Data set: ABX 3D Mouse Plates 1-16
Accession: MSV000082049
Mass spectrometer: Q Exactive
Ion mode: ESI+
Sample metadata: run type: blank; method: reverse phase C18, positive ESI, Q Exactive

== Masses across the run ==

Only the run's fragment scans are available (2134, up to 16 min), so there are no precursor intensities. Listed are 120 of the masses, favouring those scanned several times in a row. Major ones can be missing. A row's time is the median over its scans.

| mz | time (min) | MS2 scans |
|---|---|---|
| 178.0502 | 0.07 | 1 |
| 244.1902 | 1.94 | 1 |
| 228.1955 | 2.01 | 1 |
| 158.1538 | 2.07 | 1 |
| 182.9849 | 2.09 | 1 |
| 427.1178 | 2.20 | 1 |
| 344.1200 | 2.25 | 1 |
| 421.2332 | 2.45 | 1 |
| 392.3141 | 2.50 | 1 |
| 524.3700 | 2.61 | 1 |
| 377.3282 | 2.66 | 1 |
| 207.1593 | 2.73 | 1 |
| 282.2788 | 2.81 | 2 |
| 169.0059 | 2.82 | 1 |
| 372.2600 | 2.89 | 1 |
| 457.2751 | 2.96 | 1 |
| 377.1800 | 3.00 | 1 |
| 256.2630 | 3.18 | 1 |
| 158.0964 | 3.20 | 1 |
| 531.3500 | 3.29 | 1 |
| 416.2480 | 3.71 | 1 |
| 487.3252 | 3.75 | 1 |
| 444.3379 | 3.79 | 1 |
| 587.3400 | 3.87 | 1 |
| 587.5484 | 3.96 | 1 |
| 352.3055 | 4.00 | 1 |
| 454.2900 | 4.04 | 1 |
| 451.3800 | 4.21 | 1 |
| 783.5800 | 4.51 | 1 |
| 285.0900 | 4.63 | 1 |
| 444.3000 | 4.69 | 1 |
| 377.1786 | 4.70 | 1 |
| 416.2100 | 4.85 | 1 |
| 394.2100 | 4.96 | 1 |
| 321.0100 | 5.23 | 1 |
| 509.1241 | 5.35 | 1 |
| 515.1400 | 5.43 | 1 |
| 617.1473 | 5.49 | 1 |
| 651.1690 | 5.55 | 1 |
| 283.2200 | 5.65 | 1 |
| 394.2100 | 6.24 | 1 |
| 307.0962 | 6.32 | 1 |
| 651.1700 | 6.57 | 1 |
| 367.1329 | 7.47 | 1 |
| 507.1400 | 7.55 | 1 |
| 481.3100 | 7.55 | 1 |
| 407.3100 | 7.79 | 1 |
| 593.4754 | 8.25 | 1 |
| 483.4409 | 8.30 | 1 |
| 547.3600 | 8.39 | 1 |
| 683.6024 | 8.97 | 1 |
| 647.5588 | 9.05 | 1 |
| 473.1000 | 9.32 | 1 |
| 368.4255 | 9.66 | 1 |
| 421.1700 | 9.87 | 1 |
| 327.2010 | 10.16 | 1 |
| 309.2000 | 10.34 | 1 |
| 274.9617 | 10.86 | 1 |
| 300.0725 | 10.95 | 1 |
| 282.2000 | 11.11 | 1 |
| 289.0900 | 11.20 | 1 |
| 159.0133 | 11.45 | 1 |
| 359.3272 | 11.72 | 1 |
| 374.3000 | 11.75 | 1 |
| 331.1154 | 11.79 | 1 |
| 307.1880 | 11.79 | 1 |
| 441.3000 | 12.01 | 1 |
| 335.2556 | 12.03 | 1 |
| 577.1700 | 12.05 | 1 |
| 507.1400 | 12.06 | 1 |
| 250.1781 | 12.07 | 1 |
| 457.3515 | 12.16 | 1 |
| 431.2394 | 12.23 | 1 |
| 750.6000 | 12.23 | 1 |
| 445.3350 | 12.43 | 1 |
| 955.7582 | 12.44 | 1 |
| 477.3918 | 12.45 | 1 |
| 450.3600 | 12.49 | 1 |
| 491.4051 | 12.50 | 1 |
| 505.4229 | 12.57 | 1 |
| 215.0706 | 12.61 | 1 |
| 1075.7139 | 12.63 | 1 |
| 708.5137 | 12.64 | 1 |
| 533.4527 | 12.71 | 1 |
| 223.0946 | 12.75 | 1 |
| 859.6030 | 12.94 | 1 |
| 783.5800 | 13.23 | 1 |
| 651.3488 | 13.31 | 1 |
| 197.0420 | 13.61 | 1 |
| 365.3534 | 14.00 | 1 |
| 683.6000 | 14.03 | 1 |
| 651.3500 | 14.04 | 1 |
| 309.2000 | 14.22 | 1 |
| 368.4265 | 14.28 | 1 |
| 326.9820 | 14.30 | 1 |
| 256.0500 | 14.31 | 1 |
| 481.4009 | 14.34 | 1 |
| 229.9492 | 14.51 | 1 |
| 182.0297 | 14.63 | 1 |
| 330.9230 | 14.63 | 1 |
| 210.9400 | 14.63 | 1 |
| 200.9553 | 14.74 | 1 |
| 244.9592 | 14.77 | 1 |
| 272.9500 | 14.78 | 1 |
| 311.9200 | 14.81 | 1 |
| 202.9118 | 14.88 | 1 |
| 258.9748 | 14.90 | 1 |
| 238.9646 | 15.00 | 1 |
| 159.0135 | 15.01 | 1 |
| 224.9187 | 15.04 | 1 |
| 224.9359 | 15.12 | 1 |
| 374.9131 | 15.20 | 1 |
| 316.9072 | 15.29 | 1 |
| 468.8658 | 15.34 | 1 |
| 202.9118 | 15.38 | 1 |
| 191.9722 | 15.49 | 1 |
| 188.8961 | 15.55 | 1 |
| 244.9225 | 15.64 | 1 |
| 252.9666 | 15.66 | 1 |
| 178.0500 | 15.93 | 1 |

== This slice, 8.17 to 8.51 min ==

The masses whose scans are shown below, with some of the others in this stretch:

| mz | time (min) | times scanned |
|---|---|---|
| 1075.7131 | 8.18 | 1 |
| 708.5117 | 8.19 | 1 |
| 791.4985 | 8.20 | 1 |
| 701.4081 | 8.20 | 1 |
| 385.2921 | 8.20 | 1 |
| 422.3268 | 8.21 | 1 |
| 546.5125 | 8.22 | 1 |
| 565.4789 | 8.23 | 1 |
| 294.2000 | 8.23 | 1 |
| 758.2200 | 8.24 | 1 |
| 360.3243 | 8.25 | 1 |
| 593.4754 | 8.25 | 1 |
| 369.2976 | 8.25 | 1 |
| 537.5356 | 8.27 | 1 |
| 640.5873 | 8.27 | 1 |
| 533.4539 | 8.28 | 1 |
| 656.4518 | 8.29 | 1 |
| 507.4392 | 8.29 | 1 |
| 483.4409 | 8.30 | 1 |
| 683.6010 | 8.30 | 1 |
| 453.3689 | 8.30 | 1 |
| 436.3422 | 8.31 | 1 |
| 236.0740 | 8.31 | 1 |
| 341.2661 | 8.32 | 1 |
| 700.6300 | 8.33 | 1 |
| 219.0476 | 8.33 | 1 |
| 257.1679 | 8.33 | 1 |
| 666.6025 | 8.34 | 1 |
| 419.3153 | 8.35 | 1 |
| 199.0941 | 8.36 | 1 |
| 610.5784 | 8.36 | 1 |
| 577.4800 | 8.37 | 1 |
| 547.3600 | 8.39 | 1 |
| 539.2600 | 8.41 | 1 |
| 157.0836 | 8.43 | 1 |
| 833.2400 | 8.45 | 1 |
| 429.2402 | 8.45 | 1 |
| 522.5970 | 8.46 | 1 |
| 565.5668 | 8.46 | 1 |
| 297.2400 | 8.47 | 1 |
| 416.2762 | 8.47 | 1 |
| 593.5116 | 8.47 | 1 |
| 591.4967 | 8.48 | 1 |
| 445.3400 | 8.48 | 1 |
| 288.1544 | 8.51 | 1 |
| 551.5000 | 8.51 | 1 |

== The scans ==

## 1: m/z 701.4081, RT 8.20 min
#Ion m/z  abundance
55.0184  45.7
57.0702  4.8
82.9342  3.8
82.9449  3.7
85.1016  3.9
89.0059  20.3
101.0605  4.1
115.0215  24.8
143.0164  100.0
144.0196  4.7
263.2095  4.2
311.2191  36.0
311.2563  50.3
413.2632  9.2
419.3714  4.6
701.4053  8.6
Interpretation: Tentative composition C42H63KO4P+. This ion alone may not settle the call. Some main peaks are unassigned, so the spectrum may be mixed.

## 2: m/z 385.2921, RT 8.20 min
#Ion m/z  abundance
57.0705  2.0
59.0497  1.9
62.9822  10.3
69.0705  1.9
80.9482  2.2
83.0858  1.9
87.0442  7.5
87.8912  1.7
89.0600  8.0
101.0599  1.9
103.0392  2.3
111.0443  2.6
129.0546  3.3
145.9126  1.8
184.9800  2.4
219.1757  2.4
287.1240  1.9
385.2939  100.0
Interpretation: Small ions: 103.0392 C4H7O3+, 89.0600 C4H9O2+, 87.0442 C4H7O2+, 83.0858 C6H11+, 69.0705 C5H9+, 59.0497 C3H7O+, 57.0705 C4H9+. Commonly read as 89.0600 (polyethylene glycol unit), though other structures fit. Formula: undetermined. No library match.

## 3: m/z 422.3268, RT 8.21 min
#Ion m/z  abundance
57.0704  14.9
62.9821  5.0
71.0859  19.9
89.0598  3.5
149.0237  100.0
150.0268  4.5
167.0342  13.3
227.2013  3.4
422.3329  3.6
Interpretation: C25H44NO4+; most likely C25H40O4 as [M+NH4]+. No structure assigned.
Annotated peaks:
167.0342: C8H7O4+
149.0237: C8H5O3+
71.0859: C5H11+
57.0704: C4H9+

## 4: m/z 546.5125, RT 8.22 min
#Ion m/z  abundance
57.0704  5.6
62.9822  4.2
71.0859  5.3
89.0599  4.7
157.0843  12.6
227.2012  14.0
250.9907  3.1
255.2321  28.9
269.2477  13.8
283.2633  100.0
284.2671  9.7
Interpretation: Small ions: 71.0859 C5H11+, 57.0704 C4H9+. Formula candidates: C32H68NO5+ 0.08. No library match.

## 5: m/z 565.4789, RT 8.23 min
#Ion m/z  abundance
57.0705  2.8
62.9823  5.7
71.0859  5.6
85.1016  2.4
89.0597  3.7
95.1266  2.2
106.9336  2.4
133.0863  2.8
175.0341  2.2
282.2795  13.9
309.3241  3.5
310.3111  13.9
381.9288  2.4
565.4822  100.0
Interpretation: Small ions: 89.0597 C4H9O2+, 85.1016 C6H13+, 71.0859 C5H11+, 57.0705 C4H9+. Commonly read as 89.0597 (polyethylene glycol unit), though other structures fit. Formula: undetermined. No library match.

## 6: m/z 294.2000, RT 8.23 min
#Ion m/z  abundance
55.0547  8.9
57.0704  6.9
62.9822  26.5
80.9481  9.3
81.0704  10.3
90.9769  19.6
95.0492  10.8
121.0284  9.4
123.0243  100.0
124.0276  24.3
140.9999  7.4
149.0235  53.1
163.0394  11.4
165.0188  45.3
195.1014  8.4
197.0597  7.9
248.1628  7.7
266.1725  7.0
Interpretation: Small ions: 81.0704 C6H9+, 57.0704 C4H9+, 55.0547 C4H7+. Formula: undetermined. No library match.

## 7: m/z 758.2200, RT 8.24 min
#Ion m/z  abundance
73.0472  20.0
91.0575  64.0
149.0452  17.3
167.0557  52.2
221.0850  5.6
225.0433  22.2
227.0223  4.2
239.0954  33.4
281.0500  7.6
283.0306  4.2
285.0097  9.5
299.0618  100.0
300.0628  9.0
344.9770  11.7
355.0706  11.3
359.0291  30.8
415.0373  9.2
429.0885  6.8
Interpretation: Reads as siloxane background ion.

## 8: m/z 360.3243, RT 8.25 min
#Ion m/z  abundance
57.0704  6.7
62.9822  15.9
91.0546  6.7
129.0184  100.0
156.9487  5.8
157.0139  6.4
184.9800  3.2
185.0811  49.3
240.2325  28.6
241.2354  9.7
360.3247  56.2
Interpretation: Small ions: 91.0546 C7H7+, 57.0704 C4H9+. Formula: undetermined. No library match.

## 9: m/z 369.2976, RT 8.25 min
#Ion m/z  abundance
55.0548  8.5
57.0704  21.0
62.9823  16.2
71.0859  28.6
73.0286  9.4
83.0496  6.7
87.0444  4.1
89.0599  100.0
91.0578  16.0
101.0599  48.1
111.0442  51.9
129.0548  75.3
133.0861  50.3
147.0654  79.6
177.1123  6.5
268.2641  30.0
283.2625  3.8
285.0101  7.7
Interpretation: Small ions: 89.0599 C4H9O2+, 83.0496 C5H7O+, 73.0286 C3H5O2+, 71.0859 C5H11+, 57.0704 C4H9+, 55.0548 C4H7+. Commonly read as 89.0599 (polyethylene glycol unit), though other structures fit. Formula: undetermined. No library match.

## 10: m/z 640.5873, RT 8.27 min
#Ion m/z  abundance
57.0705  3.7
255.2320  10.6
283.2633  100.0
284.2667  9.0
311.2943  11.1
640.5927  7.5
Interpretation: Tentative composition C39H78NO5+.
Annotated peaks:
640.5927: C39H78NO5+ (precursor)
311.2943: C20H39O2+
283.2633: C18H35O2+
255.2320: C16H31O2+

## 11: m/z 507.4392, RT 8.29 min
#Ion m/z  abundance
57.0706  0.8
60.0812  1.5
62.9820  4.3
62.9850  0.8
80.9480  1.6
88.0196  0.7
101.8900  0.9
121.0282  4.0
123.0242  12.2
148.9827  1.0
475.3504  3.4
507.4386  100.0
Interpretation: Small ions: 60.0812 C3H10N+, 57.0706 C4H9+. Formula: undetermined. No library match.

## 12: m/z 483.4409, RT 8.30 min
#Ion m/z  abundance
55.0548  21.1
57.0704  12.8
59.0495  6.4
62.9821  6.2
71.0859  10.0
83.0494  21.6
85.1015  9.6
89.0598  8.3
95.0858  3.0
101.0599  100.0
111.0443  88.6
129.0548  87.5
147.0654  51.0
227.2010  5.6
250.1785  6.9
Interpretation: C30H59O4+; most likely C30H58O4 as [M+H]+. No structure assigned.
Candidates for C30H58O4 [M+H]+, with the chance of each:
6-oxo-6-tetracosoxyhexanoic acid, CCCCCCCCCCCCCCCCCCCCCCCCOC(=O)CCCCC(=O)O (0.08)
didodecyl hexanedioate, CCCCCCCCCCCCOC(=O)CCCCC(=O)OCCCCCCCCCCCC (0.06)
6-O-tridecyl 1-O-undecyl hexanedioate, CCCCCCCCCCCCCOC(=O)CCCCC(=O)OCCCCCCCCCCC (0.04)
none of these (0.82)
Annotated peaks:
227.2010: C14H27O2+
147.0654: C6H11O4+
129.0548: C6H9O3+
111.0443: C6H7O2+
101.0599: C5H9O2+
85.1015: C6H13+
83.0494: C5H7O+
71.0859: C5H11+
59.0495: C3H7O+
57.0704: C4H9+
55.0548: C4H7+

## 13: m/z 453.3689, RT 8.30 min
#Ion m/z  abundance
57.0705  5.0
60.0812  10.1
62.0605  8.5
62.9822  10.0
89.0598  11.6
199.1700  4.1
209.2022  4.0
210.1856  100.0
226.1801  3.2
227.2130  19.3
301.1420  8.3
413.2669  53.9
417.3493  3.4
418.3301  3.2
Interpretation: The ion is C26H49N2O4+. This ion alone may not settle the call.
Annotated peaks:
227.2130: C13H27N2O+
210.1856: C13H24NO+
209.2022: C13H25N2+
199.1700: C12H23O2+
62.0605: C2H8NO+
60.0812: C3H10N+
57.0705: C4H9+

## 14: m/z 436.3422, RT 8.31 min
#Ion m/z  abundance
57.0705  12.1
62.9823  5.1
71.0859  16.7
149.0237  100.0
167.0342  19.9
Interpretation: C26H46NO4+; most likely C26H42O4 as [M+NH4]+. No structure assigned.
Candidates for C26H42O4 [M+NH4]+, with the chance of each:
Dinonyl phthalate, CCCCCCCCCOC(=O)c1ccccc1C(=O)OCCCCCCCCC (0.11)
Octyl decyl phthalate, CCCCCCCCCCOC(=O)c1ccccc1C(=O)OCCCCCCCC (0.05)
1-O-heptyl 2-O-undecyl benzene-1,2-dicarboxylate, CCCCCCCCCCCOC(=O)c1ccccc1C(=O)OCCCCCCC (0.04)
bis(2-ethylheptyl) benzene-1,2-dicarboxylate, CCCCCC(CC)COC(=O)c1ccccc1C(=O)OCC(CC)CCCCC (0.03)
none of these (0.77)
Annotated peaks:
167.0342: C8H7O4+
149.0237: C8H5O3+
71.0859: C5H11+
57.0705: C4H9+

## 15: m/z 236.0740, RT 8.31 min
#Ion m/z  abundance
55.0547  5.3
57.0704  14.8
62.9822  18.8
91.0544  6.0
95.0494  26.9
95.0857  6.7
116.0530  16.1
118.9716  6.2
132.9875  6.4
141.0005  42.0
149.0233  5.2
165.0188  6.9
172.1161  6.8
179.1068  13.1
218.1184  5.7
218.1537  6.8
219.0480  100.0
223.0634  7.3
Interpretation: C12H14NO2S+; most likely C12H13NO2S as [M+H]+. No structure assigned.
Annotated peaks:
219.0480: C12H11O2S+ (loss of NH3)
141.0005: C6H5O2S+ (loss of C6H9N)
116.0530: C5H10NS+
95.0857: C7H11+
95.0494: C6H7O+
91.0544: C7H7+
57.0704: C4H9+
55.0547: C4H7+

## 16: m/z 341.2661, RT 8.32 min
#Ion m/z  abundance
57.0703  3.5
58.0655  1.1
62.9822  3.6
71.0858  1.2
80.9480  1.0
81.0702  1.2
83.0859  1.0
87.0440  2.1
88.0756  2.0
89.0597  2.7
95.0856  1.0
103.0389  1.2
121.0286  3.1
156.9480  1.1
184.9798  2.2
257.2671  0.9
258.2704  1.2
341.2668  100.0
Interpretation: Small ions: 103.0389 C4H7O3+, 95.0856 C7H11+, 89.0597 C4H9O2+, 88.0756 C4H10NO+, 87.0440 C4H7O2+, 83.0859 C6H11+, 81.0702 C6H9+, 71.0858 C5H11+, 58.0655 C3H8N+, 57.0703 C4H9+. Commonly read as 89.0597 (polyethylene glycol unit), though other structures fit. Formula: undetermined. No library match.

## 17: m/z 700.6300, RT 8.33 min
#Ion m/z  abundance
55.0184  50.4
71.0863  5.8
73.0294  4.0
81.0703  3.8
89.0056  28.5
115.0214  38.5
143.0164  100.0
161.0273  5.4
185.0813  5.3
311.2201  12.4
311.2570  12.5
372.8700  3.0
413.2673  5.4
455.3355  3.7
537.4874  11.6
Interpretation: Small ions: 71.0863 C5H11+, 55.0184 C3H3O+. Formula: undetermined. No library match.

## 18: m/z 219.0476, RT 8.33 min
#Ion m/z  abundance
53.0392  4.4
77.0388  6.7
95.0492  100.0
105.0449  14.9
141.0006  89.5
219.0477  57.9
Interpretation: Neutral formula C12H10O2S ([M+H]+); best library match Diphenylsulfone, SMILES O=S(=O)(c1ccccc1)c1ccccc1.
Annotated peaks:
219.0477: C12H11O2S+ (precursor)
141.0006: C6H5O2S+ (piece *S(=O)(=O)c1ccccc1)
95.0492: C6H7O+
77.0388: C6H5+ phenyl
53.0392: C4H5+

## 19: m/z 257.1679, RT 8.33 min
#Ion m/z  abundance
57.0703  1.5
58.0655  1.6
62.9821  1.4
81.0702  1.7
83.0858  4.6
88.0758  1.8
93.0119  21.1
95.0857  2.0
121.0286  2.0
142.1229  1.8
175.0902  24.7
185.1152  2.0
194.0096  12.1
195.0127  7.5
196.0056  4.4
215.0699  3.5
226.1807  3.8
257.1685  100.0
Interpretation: Tentative composition C13H25N2OS+.
Candidates for C13H24N2OS [M+H]+, with the chance of each:
cyclohexyl-(cyclohexylamino)carbamothioic S-acid, O=C(S)N(NC1CCCCC1)C1CCCCC1 (0.07)
ON(C(=S)NC1CCCCC1)C1CCCCC1 (0.05)
none of these (0.88)
Annotated peaks:
257.1685: C13H25N2OS+ (precursor)
175.0902: C7H15N2OS+ (loss of C6H10)
142.1229: C8H16NO+
95.0857: C7H11+
88.0758: C4H10NO+
83.0858: C6H11+
81.0702: C6H9+
58.0655: C3H8N+
57.0703: C4H9+

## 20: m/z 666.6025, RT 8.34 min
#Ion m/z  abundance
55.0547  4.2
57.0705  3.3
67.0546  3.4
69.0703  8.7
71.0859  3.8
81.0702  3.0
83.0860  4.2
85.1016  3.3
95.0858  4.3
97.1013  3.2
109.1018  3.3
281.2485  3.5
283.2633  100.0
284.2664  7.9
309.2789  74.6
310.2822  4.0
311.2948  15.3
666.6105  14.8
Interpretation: C41H80NO5+; most likely C41H76O5 as [M+NH4]+. No structure assigned.
Annotated peaks:
666.6105: C41H80NO5+ (precursor)
311.2948: C20H39O2+
309.2789: C20H37O2+
283.2633: C18H35O2+
95.0858: C7H11+
83.0860: C6H11+
69.0703: C5H9+
55.0547: C4H7+

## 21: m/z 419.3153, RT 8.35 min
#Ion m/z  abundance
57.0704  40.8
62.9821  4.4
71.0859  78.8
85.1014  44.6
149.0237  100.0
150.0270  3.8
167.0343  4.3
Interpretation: C26H43O4+; most likely C26H42O4 as [M+H]+. No structure assigned.
Annotated peaks:
167.0343: C8H7O4+
149.0237: C8H5O3+
85.1014: C6H13+
71.0859: C5H11+
57.0704: C4H9+

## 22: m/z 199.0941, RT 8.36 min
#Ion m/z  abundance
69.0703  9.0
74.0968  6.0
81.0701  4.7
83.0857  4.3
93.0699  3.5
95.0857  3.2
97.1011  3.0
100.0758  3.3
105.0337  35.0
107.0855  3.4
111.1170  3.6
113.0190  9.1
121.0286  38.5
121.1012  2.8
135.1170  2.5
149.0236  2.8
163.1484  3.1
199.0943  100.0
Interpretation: Small ions: 97.1011 C7H13+, 83.0857 C6H11+, 69.0703 C5H9+. Formula: undetermined. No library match.

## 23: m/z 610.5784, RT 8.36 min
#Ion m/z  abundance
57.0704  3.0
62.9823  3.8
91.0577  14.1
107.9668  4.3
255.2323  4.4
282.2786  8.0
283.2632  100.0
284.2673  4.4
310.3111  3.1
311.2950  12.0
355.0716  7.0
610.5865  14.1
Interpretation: Tentative composition C38H76NO4+.
Candidates for C38H76NO4 [M]+, with the chance of each:
bis(2-hexadecanoyloxyethyl)-dimethylazanium, CCCCCCCCCCCCCCCC(=O)OCC[N+](C)(C)CCOC(=O)CCCCCCCCCCCCCCC (0.36)
none of these (0.64)
Annotated peaks:
311.2950: C20H39O2+
283.2632: C18H35O2+
282.2786: C18H36NO+
255.2323: C16H31O2+

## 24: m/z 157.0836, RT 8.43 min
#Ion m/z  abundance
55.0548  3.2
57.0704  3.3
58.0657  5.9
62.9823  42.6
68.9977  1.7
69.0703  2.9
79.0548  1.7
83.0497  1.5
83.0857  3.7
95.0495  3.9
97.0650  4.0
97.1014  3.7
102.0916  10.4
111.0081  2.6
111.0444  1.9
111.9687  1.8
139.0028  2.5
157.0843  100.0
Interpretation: Small ions: 57.0704 C4H9+. Formula: undetermined. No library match.

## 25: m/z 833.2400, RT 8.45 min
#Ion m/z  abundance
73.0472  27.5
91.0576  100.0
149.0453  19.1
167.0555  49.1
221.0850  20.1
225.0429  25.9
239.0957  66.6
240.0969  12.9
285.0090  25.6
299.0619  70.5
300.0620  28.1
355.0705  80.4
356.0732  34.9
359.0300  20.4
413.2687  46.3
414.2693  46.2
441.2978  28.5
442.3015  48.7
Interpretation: Reads as siloxane background ion.

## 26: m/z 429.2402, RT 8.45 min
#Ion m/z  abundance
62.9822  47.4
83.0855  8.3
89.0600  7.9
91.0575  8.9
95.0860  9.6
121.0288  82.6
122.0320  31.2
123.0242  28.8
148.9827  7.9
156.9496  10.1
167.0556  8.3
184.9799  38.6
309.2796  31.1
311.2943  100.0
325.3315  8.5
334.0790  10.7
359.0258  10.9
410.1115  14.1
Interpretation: Small ions: 95.0860 C7H11+, 89.0600 C4H9O2+, 83.0855 C6H11+. Formula: undetermined. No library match.

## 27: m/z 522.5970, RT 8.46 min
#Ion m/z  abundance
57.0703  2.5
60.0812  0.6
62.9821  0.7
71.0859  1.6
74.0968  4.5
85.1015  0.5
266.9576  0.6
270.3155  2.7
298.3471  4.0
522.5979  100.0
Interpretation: The ion is C36H76N+.
Annotated peaks:
522.5979: C36H76N+ (precursor)
298.3471: C20H44N+
270.3155: C18H40N+
85.1015: C6H13+
74.0968: C4H12N+
71.0859: C5H11+
60.0812: C3H10N+
57.0703: C4H9+

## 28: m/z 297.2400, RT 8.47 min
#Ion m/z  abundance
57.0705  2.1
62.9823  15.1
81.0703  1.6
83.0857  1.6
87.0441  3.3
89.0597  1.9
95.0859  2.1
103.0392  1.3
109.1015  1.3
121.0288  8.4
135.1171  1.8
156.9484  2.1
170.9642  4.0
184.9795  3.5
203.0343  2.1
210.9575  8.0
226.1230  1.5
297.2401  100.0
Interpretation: Small ions: 95.0859 C7H11+, 89.0597 C4H9O2+, 87.0441 C4H7O2+, 83.0857 C6H11+, 81.0703 C6H9+, 57.0705 C4H9+. Formula: undetermined. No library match.

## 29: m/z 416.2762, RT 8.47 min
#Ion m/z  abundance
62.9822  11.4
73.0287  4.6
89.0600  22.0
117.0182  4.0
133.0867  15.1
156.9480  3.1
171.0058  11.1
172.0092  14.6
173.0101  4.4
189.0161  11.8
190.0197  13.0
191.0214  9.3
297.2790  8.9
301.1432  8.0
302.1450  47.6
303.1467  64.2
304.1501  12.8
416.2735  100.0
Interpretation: Small ions: 133.0867 C6H13O3+, 89.0600 C4H9O2+, 73.0287 C3H5O2+. Commonly read as 133.0867 (polyethylene glycol unit), 89.0600 (polyethylene glycol unit), though other structures fit. Formula: undetermined. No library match.

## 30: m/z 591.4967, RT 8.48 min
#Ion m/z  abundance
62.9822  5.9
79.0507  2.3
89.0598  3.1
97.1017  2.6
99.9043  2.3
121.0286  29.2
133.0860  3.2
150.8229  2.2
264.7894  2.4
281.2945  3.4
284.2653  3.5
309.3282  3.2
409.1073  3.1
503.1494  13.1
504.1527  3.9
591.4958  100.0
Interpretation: Small ions: 97.1017 C7H13+, 89.0598 C4H9O2+. Formula: undetermined. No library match.

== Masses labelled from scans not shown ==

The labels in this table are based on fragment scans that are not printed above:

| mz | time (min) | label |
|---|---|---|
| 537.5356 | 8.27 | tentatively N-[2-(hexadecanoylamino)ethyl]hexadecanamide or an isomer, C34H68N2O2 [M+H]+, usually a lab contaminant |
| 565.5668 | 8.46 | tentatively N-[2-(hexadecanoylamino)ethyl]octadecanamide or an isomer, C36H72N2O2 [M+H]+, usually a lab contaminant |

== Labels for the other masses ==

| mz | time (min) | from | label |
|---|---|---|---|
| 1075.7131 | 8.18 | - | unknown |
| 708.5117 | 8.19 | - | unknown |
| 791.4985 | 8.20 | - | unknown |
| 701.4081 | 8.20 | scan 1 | tentatively C42H63KO4P+ (the spectrum may be mixed) |
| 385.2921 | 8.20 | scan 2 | unknown |
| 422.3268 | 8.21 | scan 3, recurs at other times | probably C25H40O4 [M+NH4]+ (perhaps background, or a peak's tail) |
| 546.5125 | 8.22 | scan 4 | unknown |
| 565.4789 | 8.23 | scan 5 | unknown |
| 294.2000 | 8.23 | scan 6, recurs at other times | unknown (perhaps background, or a peak's tail) |
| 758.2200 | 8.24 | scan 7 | probably a siloxane background ion |
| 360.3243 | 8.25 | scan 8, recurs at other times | unknown (perhaps background, or a peak's tail) |
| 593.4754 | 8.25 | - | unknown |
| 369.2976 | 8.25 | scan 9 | unknown |
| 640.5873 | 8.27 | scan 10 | tentatively C39H78NO5+ |
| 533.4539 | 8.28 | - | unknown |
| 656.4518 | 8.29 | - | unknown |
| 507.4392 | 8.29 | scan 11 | unknown |
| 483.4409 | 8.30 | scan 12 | probably C30H58O4 [M+H]+ |
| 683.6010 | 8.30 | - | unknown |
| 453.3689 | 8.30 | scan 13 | probably C26H49N2O4+ |
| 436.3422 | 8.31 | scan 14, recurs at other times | probably C26H42O4 [M+NH4]+ (perhaps background, or a peak's tail) |
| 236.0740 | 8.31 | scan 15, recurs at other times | probably C12H13NO2S [M+H]+ (perhaps background, or a peak's tail) |
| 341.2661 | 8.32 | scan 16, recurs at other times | unknown (perhaps background, or a peak's tail) |
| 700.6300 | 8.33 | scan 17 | unknown |
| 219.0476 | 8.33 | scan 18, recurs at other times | putatively Diphenylsulfone, C12H10O2S [M+H]+, usually a lab contaminant (perhaps background, or a peak's tail) |
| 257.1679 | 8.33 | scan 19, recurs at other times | tentatively C13H25N2OS+ (perhaps background, or a peak's tail) |
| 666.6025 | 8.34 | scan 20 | probably C41H76O5 [M+NH4]+ |
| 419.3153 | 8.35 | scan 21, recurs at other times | probably C26H42O4 [M+H]+ (perhaps background, or a peak's tail) |
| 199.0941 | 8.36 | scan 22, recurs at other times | unknown (perhaps background, or a peak's tail) |
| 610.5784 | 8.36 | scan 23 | tentatively C38H76NO4+ |
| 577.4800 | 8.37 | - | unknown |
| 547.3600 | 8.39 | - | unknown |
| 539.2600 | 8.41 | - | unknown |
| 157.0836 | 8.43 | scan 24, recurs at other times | unknown (perhaps background, or a peak's tail) |
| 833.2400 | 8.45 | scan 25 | probably a siloxane background ion |
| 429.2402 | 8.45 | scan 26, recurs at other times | unknown (perhaps background, or a peak's tail) |
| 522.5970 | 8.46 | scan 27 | C36H76N+ |
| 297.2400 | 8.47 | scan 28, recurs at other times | unknown (perhaps background, or a peak's tail) |
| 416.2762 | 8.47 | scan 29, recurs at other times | unknown (perhaps background, or a peak's tail) |
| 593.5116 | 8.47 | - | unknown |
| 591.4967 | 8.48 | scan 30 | unknown |
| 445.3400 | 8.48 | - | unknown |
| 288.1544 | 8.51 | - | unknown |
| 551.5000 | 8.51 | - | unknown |